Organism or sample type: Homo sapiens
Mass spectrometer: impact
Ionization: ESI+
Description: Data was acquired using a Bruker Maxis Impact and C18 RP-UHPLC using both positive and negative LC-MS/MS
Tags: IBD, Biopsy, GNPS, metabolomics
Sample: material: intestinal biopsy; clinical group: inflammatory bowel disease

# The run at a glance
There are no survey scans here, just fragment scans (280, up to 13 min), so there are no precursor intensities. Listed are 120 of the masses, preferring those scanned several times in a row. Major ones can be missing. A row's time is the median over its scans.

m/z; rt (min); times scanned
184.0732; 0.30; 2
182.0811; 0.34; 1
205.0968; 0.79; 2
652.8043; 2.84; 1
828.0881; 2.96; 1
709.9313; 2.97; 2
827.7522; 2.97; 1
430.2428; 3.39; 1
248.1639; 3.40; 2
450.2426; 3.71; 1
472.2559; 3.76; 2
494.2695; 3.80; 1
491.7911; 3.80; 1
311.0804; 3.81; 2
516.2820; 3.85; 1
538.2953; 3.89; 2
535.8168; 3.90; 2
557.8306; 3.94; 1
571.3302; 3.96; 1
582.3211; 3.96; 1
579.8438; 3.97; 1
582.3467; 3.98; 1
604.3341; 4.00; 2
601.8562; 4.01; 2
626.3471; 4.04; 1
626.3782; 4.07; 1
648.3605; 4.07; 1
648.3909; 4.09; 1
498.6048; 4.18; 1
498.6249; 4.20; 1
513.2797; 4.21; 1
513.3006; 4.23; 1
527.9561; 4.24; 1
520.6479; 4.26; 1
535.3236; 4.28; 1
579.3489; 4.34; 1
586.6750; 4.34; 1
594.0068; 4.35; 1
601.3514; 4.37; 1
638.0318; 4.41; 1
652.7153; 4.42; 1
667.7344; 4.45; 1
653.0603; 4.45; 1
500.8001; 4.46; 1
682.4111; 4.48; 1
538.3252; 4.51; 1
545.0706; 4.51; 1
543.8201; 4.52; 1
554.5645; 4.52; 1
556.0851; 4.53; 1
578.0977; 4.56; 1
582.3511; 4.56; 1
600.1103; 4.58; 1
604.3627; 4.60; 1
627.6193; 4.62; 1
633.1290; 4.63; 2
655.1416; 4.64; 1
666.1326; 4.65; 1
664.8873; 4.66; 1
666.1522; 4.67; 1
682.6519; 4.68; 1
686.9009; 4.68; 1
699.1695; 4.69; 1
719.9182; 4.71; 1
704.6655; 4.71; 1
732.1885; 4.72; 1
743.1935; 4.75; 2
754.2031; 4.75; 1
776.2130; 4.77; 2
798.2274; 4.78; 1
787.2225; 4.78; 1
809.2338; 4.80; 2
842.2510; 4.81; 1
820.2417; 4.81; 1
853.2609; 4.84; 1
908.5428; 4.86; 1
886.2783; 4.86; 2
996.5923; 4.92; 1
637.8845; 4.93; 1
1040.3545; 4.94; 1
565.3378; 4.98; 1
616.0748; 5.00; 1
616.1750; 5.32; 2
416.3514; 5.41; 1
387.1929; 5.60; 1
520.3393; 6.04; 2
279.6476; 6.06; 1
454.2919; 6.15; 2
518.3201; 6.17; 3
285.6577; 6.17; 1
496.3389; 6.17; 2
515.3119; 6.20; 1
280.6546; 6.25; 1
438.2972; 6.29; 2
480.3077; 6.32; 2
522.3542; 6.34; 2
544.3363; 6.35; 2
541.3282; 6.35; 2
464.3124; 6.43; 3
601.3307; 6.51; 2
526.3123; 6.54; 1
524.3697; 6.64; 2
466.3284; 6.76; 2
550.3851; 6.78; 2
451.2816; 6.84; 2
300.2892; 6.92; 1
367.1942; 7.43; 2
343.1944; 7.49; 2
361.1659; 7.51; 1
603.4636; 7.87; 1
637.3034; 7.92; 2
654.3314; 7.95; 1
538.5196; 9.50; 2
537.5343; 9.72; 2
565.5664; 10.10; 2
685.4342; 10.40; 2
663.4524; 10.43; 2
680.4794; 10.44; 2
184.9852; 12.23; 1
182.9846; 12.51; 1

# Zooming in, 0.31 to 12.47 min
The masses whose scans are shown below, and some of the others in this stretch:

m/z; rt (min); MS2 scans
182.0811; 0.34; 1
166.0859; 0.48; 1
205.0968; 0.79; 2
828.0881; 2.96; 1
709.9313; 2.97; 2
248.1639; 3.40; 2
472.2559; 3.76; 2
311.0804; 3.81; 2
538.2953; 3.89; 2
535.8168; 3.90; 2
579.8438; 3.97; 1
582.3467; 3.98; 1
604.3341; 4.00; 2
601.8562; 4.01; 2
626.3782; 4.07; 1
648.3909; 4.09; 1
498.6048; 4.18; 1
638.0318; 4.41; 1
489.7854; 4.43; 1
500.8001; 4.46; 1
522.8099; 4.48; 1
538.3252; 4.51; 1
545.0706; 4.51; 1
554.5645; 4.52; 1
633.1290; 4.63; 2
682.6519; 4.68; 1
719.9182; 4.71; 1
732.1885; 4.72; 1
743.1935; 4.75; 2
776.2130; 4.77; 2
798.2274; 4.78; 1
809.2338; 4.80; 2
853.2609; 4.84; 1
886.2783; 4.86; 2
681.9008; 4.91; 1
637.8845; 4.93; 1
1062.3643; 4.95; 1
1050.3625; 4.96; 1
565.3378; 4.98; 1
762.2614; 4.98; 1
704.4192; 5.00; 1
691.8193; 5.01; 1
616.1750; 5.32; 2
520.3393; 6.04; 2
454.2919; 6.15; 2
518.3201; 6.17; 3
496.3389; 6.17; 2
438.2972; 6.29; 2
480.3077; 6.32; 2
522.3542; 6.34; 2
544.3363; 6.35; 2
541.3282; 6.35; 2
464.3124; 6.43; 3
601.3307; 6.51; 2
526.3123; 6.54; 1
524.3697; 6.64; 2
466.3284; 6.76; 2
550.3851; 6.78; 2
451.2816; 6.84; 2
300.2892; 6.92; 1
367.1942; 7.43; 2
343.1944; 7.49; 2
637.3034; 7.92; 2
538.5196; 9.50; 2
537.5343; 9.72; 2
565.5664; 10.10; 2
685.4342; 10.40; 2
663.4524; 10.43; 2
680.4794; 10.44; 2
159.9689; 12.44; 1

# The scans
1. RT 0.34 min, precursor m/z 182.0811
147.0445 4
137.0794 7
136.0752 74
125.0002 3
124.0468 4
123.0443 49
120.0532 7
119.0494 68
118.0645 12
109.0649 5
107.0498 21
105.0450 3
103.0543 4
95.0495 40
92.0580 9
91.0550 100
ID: Level 2: Tyrosine | C9H11NO3 | [M+H]+ | c1cc(CC(N)C(=O)O)ccc1O. Belongs to Carboxylic acids and derivatives.
Annotated peaks:
  147.0445 C9H7O2+ loss of H2O + NH3
  136.0752 C8H10NO+ tyrosine immonium
  123.0443 C7H7O2+ loss of C2H5NO
  119.0494 C8H7O+ loss of CH5NO2
  118.0645 C8H8N+ loss of CH2O2 + H2O
  109.0649 C7H9O+ (piece *Cc1ccc(O)cc1)
  107.0498 C7H7O+ hydroxybenzyl
  103.0543 C8H7+ loss of CH5NO3
  95.0495 C6H7O+ (piece *c1ccc(O)cc1)
  91.0550 C7H7+ benzyl/tropylium

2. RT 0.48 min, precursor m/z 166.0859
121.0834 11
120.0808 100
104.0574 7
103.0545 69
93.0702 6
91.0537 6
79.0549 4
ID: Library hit: Phenylalanine; C9H11NO2; [M+H]+; c1ccccc1CC(N)C(=O)O. Class: Organic acids and derivatives / Carboxylic acids and derivatives.
Annotated peaks:
  120.0808 C8H10N+ phenylalanine immonium
  103.0545 C8H7+ loss of CH5NO2
  93.0702 C7H9+ (piece *Cc1ccccc1)
  91.0537 C7H7+ benzyl/tropylium
  79.0549 C6H7+ (piece *c1ccccc1)

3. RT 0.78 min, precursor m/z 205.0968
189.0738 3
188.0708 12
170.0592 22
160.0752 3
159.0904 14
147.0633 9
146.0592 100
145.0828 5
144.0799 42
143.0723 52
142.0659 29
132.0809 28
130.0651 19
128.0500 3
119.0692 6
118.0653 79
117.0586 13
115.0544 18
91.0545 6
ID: Tryptophan, C11H12N2O2, [M+H]+, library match (level 2). SMILES NC(Cc1c[nH]c2ccccc12)C(=O)O Isomers are not excluded.
Annotated peaks:
  188.0708 C11H10NO2+ loss of NH3
  170.0592 C11H8NO+ loss of H2O + NH3
  146.0592 C9H8NO+ loss of C2H5NO
  143.0723 C10H9N+•
  142.0659 C10H8N+ loss of CH5NO2
  132.0809 C9H10N+ (piece *Cc1c[nH]c2ccccc12)
  130.0651 C9H8N+ indolylmethyl (quinolinium)
  118.0653 C8H8N+ (piece *c1c[nH]c2ccccc12)
  115.0544 C9H7+ loss of C2H6N2O2
  91.0545 C7H7+ loss of C4H6N2O2

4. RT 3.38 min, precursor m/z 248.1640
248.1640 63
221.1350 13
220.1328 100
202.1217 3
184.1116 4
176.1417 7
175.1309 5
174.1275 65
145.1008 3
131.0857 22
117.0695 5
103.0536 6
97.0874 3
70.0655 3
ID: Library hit: Meperidine; C15H21NO2; [M+H]+; CCOC(=O)C1(c2ccccc2)CCN(C)CC1. Class: Piperidines.
Annotated peaks:
  248.1640 precursor
  220.1328 C13H18NO2+ loss of C2H4
  184.1116 C13H14N+
  174.1275 C12H16N+ (piece *C1(c2ccccc2)CCN(C)CC1)
  145.1008 C11H13+ loss of C4H9NO2
  131.0857 C10H11+ loss of C5H11NO2
  117.0695 C9H9+ loss of C6H13NO2
  103.0536 C8H7+ loss of C7H15NO2
  70.0655 C4H8N+ loss of C11H14O2

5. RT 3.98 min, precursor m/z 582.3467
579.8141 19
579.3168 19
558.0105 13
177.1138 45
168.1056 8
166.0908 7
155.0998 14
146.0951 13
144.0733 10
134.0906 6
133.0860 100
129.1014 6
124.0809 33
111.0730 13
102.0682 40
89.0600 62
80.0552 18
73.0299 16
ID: Small ions: 89.0600 C4H9O2+. Often a marker: 89.0600 (polyethylene glycol unit); isomers are possible. Formula: undetermined. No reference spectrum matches.

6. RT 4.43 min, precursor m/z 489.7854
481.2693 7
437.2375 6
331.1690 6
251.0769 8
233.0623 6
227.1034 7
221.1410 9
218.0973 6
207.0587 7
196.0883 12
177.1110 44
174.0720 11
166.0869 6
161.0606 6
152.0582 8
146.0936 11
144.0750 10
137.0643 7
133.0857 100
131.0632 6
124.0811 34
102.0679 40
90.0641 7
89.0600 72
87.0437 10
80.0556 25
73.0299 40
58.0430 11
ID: Small ions: 89.0600 C4H9O2+, 87.0437 C4H7O2+. Often a marker: 89.0600 (polyethylene glycol unit); isomers are possible. Formula: undetermined. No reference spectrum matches.

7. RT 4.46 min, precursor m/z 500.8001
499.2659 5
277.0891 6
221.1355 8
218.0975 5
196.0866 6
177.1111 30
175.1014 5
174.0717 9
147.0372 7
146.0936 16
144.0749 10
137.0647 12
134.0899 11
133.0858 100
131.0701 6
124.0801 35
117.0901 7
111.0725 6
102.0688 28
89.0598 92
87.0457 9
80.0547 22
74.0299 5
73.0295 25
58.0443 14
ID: Small ions: 89.0598 C4H9O2+. Often a marker: 89.0598 (polyethylene glycol unit); isomers are possible. Formula: undetermined. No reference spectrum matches.

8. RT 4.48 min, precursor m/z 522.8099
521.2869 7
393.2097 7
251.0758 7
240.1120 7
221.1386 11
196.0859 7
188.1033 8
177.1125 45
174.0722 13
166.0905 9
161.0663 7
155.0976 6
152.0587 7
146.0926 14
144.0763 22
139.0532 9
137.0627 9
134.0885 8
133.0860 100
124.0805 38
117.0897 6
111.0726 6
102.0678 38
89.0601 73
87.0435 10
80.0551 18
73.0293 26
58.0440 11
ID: Small ions: 89.0601 C4H9O2+, 87.0435 C4H7O2+. Often a marker: 89.0601 (polyethylene glycol unit); isomers are possible. Formula: undetermined. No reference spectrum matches.

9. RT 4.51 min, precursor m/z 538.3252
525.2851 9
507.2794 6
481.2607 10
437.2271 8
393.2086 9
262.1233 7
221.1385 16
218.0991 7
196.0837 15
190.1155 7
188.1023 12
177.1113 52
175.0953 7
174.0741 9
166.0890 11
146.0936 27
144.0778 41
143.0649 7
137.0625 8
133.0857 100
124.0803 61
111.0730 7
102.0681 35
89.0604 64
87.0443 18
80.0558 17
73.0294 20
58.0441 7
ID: Small ions: 87.0443 C4H7O2+. Formula: undetermined. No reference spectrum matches.

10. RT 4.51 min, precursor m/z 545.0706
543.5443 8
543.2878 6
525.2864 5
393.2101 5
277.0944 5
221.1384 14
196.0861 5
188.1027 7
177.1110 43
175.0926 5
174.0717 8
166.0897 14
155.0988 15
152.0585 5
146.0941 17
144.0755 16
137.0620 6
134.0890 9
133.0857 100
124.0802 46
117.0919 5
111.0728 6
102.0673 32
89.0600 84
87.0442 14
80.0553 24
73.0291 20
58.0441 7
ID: Small ions: 89.0600 C4H9O2+, 87.0442 C4H7O2+. Often a marker: 89.0600 (polyethylene glycol unit); isomers are possible. Formula: undetermined. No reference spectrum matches.

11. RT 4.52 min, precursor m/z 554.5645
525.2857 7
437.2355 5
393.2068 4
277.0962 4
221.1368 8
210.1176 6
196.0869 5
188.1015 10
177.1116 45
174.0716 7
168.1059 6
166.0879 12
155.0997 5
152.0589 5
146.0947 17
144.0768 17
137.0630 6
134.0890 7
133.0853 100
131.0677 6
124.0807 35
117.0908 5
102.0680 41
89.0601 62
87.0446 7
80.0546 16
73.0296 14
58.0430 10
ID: Small ions: 89.0601 C4H9O2+, 87.0446 C4H7O2+. Often a marker: 89.0601 (polyethylene glycol unit); isomers are possible. Formula: undetermined. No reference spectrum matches.

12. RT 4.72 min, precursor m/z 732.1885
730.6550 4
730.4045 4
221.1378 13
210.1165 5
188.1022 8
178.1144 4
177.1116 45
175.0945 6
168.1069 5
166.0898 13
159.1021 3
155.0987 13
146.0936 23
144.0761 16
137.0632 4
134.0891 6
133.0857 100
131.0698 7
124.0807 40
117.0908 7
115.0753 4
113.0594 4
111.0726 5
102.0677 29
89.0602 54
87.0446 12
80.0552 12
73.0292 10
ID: Formula C31H28F3N7O11 ([M+H]+), rings plus double bonds: 20. No structure assigned.
Annotated peaks:
  210.1165 C6H14F2N5O+
  117.0908 C6H13O2+
  113.0594 C6H9O2+
  111.0726 C3H9F2N2+
  89.0602 C4H9O2+
  87.0446 C4H7O2+
  73.0292 C3H5O2+

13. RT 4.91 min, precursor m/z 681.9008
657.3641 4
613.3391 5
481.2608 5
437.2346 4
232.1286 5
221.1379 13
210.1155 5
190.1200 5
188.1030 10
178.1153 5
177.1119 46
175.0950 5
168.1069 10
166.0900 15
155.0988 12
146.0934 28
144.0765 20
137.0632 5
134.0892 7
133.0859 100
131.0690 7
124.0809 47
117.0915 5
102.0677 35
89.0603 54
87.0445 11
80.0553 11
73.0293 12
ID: Small ions: 117.0915 C6H13O2+, 89.0603 C4H9O2+, 87.0445 C4H7O2+. Often a marker: 89.0603 (polyethylene glycol unit); isomers are possible. Formula: undetermined. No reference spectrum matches.

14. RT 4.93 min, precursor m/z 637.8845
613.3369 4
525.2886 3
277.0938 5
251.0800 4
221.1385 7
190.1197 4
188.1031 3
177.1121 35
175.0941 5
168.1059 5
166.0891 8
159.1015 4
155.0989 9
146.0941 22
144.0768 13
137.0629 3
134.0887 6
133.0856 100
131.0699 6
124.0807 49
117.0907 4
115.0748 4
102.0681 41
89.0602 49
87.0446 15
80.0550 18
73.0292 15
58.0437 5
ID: Small ions: 89.0602 C4H9O2+, 87.0446 C4H7O2+. Often a marker: 89.0602 (polyethylene glycol unit); isomers are possible. Formula: undetermined. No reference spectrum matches.

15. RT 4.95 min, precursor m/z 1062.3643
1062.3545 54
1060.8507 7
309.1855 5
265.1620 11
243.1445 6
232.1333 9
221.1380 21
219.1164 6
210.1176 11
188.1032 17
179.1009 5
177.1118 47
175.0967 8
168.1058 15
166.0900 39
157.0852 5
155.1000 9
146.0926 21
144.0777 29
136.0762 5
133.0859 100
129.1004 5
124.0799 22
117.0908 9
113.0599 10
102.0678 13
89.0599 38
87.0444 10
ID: Small ions: 136.0762 C8H10NO+, 117.0908 C6H13O2+, 113.0599 C6H9O2+, 89.0599 C4H9O2+, 87.0444 C4H7O2+. Often a marker: 89.0599 (polyethylene glycol unit); isomers are possible. Formula: undetermined. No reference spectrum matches.

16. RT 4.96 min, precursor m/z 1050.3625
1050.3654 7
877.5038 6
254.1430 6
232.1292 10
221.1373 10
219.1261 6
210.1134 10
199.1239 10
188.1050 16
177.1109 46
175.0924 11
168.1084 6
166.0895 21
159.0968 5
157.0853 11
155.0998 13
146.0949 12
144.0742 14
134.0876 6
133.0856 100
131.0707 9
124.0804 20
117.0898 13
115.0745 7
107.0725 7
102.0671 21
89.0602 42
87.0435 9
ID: Small ions: 89.0602 C4H9O2+, 87.0435 C4H7O2+. Often a marker: 89.0602 (polyethylene glycol unit); isomers are possible. Formula: undetermined. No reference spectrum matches.

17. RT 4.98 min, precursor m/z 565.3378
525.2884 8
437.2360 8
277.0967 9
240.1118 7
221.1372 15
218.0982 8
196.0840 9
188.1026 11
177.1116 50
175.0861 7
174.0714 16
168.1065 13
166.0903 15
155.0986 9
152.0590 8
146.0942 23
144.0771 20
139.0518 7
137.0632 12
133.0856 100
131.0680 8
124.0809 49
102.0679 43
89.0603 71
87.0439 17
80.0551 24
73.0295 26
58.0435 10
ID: Small ions: 89.0603 C4H9O2+, 87.0439 C4H7O2+. Often a marker: 89.0603 (polyethylene glycol unit); isomers are possible. Formula: undetermined. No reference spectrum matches.

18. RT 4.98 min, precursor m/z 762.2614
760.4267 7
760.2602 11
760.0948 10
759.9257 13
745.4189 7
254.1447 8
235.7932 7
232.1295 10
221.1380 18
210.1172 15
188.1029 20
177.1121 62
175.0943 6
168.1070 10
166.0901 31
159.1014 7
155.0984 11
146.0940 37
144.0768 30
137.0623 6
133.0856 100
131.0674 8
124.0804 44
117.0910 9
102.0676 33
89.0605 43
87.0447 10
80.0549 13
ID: Small ions: 159.1014 C8H15O3+, 117.0910 C6H13O2+, 87.0447 C4H7O2+. Formula: undetermined. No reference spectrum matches.

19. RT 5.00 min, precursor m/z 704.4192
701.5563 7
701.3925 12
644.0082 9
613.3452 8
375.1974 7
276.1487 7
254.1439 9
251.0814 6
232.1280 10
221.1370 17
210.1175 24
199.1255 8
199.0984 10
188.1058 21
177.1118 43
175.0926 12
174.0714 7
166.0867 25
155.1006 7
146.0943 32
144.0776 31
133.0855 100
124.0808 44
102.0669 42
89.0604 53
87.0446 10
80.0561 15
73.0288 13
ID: Small ions: 87.0446 C4H7O2+, 73.0288 C3H5O2+. Formula: undetermined. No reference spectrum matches.

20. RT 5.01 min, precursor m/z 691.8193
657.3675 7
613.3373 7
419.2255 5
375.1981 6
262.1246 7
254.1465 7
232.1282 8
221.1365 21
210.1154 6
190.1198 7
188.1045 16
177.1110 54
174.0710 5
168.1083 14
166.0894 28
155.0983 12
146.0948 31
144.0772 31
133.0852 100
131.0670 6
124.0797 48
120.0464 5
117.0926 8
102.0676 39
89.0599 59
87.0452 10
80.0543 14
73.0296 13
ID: Small ions: 89.0599 C4H9O2+. Often a marker: 89.0599 (polyethylene glycol unit); isomers are possible. Formula: undetermined. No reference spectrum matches.

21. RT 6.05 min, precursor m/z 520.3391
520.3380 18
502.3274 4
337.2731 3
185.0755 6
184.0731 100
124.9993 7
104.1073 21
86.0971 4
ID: LPC 18:2, C26H50NO7P, [M+H]+; lysophosphatidylcholine by its class-specific fragments. The chain is known only by its carbons and double bonds.
Annotated peaks:
  520.3380 precursor
  184.0731 C5H15NO4P+
  124.9993 C2H6O4P+
  104.1073 C5H14NO+
  86.0971 C5H12N+

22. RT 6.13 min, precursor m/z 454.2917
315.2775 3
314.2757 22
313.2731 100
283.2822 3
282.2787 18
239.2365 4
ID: Fragments are those of a lysophosphatidylethanolamine. Mass fits LPE 16:0, C21H44NO7P, as [M+H]+.
Annotated peaks:
  313.2731 C19H37O3+ loss of C2H8NO4P
  282.2787 C18H36NO+ loss of C3H9O6P

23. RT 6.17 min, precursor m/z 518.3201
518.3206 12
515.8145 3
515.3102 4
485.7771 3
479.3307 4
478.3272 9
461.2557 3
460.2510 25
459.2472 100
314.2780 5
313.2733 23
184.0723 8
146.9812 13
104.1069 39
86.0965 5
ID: Level 3: C24H50NO7P | [M+Na]+ | LPC 16:0 or isomer. Class: lysophosphatidylcholine.
Annotated peaks:
  459.2472 C21H41NaO7P+ loss of C3H9N
  313.2733 C19H37O3+
  146.9812 C2H5NaO4P+
  104.1069 C5H14NO+
  86.0965 C5H12N+

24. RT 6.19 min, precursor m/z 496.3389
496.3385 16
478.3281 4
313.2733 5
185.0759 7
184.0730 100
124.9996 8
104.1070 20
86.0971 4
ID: Appears at about the same time as scan 23, and together they fit one molecule, C24H50NO7P, as [M+Na]+ there and [M+H]+ here. Level 3: LPC 16:0 | C24H50NO7P | [M+H]+.
Annotated peaks:
  496.3385 precursor
  313.2733 C19H37O3+ loss of C5H14NO4P
  184.0730 C5H15NO4P+
  124.9996 C2H6O4P+
  104.1070 C5H14NO+

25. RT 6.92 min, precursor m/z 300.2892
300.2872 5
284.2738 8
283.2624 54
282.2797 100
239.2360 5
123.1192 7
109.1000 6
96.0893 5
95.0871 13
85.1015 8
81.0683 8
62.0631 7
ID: [M+H]+ of C18H37NO2; probably Palmitoylethanolamide, CCCCCCCCCCCCCCCC(=O)NCCO or a near isomer.
Annotated peaks:
  300.2872 precursor
  283.2624 C18H35O2+ loss of NH3
  282.2797 C18H36NO+ loss of H2O
  85.1015 C6H13+

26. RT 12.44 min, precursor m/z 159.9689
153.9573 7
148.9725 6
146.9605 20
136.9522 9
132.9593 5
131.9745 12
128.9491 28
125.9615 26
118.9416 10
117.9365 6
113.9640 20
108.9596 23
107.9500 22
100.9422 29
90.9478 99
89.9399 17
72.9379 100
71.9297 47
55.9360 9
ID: Likely inorganic or metal-containing ion.

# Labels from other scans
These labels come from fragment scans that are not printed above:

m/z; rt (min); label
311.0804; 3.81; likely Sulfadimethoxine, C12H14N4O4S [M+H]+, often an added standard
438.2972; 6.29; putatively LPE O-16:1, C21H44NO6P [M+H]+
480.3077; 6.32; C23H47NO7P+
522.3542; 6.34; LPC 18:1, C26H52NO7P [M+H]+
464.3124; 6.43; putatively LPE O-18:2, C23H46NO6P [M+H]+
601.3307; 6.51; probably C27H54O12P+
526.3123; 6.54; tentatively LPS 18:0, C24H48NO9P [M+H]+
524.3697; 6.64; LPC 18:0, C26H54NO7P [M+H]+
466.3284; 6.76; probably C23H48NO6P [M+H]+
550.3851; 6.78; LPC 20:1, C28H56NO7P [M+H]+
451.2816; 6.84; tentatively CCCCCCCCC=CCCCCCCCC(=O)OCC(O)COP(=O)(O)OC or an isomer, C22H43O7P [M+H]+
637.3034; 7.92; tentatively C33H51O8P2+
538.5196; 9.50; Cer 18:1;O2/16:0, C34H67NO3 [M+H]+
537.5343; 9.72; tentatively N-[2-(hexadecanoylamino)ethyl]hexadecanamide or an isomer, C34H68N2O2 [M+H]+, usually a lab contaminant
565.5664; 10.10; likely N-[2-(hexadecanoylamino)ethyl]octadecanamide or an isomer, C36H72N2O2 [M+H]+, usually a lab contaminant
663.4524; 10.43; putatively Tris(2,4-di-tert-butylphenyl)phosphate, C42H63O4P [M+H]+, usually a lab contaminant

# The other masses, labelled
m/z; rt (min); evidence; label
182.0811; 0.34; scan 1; putatively Tyrosine, C9H11NO3 [M+H]+
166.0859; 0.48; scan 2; putatively Phenylalanine, C9H11NO2 [M+H]+
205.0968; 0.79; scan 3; putatively Tryptophan, C11H12N2O2 [M+H]+
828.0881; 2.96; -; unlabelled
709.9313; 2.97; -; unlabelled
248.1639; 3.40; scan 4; putatively Meperidine, C15H21NO2 [M+H]+
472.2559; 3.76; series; likely a PEG-type polymer or detergent, in a series with steps of C2H4O
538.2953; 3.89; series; likely a PEG-type polymer or detergent, in a series with steps of C2H4O
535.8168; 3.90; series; likely a PEG-type polymer or detergent, in a series with steps of C2H4O
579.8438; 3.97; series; likely a PEG-type polymer or detergent, in a series with steps of C2H4O
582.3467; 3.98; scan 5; unlabelled
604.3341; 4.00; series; likely a PEG-type polymer or detergent, in a series with steps of C2H4O
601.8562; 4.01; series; likely a PEG-type polymer or detergent, in a series with steps of C2H4O
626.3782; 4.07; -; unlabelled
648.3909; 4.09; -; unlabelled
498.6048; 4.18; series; likely a PEG-type polymer or detergent, in a series with steps of C2H4O
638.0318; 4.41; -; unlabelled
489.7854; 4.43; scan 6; unlabelled
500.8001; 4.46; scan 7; unlabelled
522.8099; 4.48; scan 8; unlabelled
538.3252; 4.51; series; likely a PEG-type polymer or detergent, in a series with steps of C2H4O
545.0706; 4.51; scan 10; unlabelled
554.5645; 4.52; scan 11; unlabelled
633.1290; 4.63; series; likely a PEG-type polymer or detergent, in a series with steps of C2H4O
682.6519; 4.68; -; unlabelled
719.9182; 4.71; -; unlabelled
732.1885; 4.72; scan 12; probably C31H28F3N7O11 [M+H]+
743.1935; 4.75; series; likely a PEG-type polymer or detergent, in a series with steps of C2H4O
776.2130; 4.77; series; likely a PEG-type polymer or detergent, in a series with steps of C2H4O
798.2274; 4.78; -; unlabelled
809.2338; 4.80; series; likely a PEG-type polymer or detergent, in a series with steps of C2H4O
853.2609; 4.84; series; likely a PEG-type polymer or detergent, in a series with steps of C2H4O
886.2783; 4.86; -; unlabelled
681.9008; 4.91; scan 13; unlabelled
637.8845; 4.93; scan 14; unlabelled
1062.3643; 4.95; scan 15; unlabelled
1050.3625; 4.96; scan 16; unlabelled
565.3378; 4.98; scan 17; unlabelled
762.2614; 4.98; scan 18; unlabelled
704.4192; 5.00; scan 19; unlabelled
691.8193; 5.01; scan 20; unlabelled
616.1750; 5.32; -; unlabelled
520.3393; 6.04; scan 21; LPC 18:2, C26H50NO7P [M+H]+
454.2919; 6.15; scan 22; LPE 16:0, C21H44NO7P [M+H]+
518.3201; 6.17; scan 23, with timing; probably [M+Na]+ of the molecule that gives 496.3389 (LPC 16:0)
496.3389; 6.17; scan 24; LPC 16:0, C24H50NO7P [M+H]+
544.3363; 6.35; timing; probably [M+Na]+ of the molecule that gives 522.3542 (LPC 18:1)
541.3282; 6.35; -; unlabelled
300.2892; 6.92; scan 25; likely Palmitoylethanolamide or an isomer, C18H37NO2 [M+H]+
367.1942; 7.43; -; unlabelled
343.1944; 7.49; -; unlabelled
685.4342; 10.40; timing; probably [M+Na]+ of the molecule that gives 663.4524 (putatively Tris(2,4-di-tert-butylphenyl)phosphate), usually a lab contaminant
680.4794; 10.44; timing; probably [M+NH4]+ of the molecule that gives 663.4524 (putatively Tris(2,4-di-tert-butylphenyl)phosphate), usually a lab contaminant
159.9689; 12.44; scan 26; probably an inorganic or metal-containing ion

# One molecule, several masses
- At 6.17 min, 2 masses probably come from one molecule, LPC 16:0 (C24H50NO7P): 496.3389 [M+H]+ and 518.3201 [M+Na]+.
- At 6.34 min, 2 masses probably come from one molecule, LPC 18:1 (C26H52NO7P): 522.3542 [M+H]+ and 544.3363 [M+Na]+.
- At 10.43 min, 3 masses probably come from one molecule, putatively Tris(2,4-di-tert-butylphenyl)phosphate (C42H63O4P), usually a lab contaminant: 663.4524 [M+H]+, 685.4342 [M+Na]+ and 680.4794 [M+NH4]+.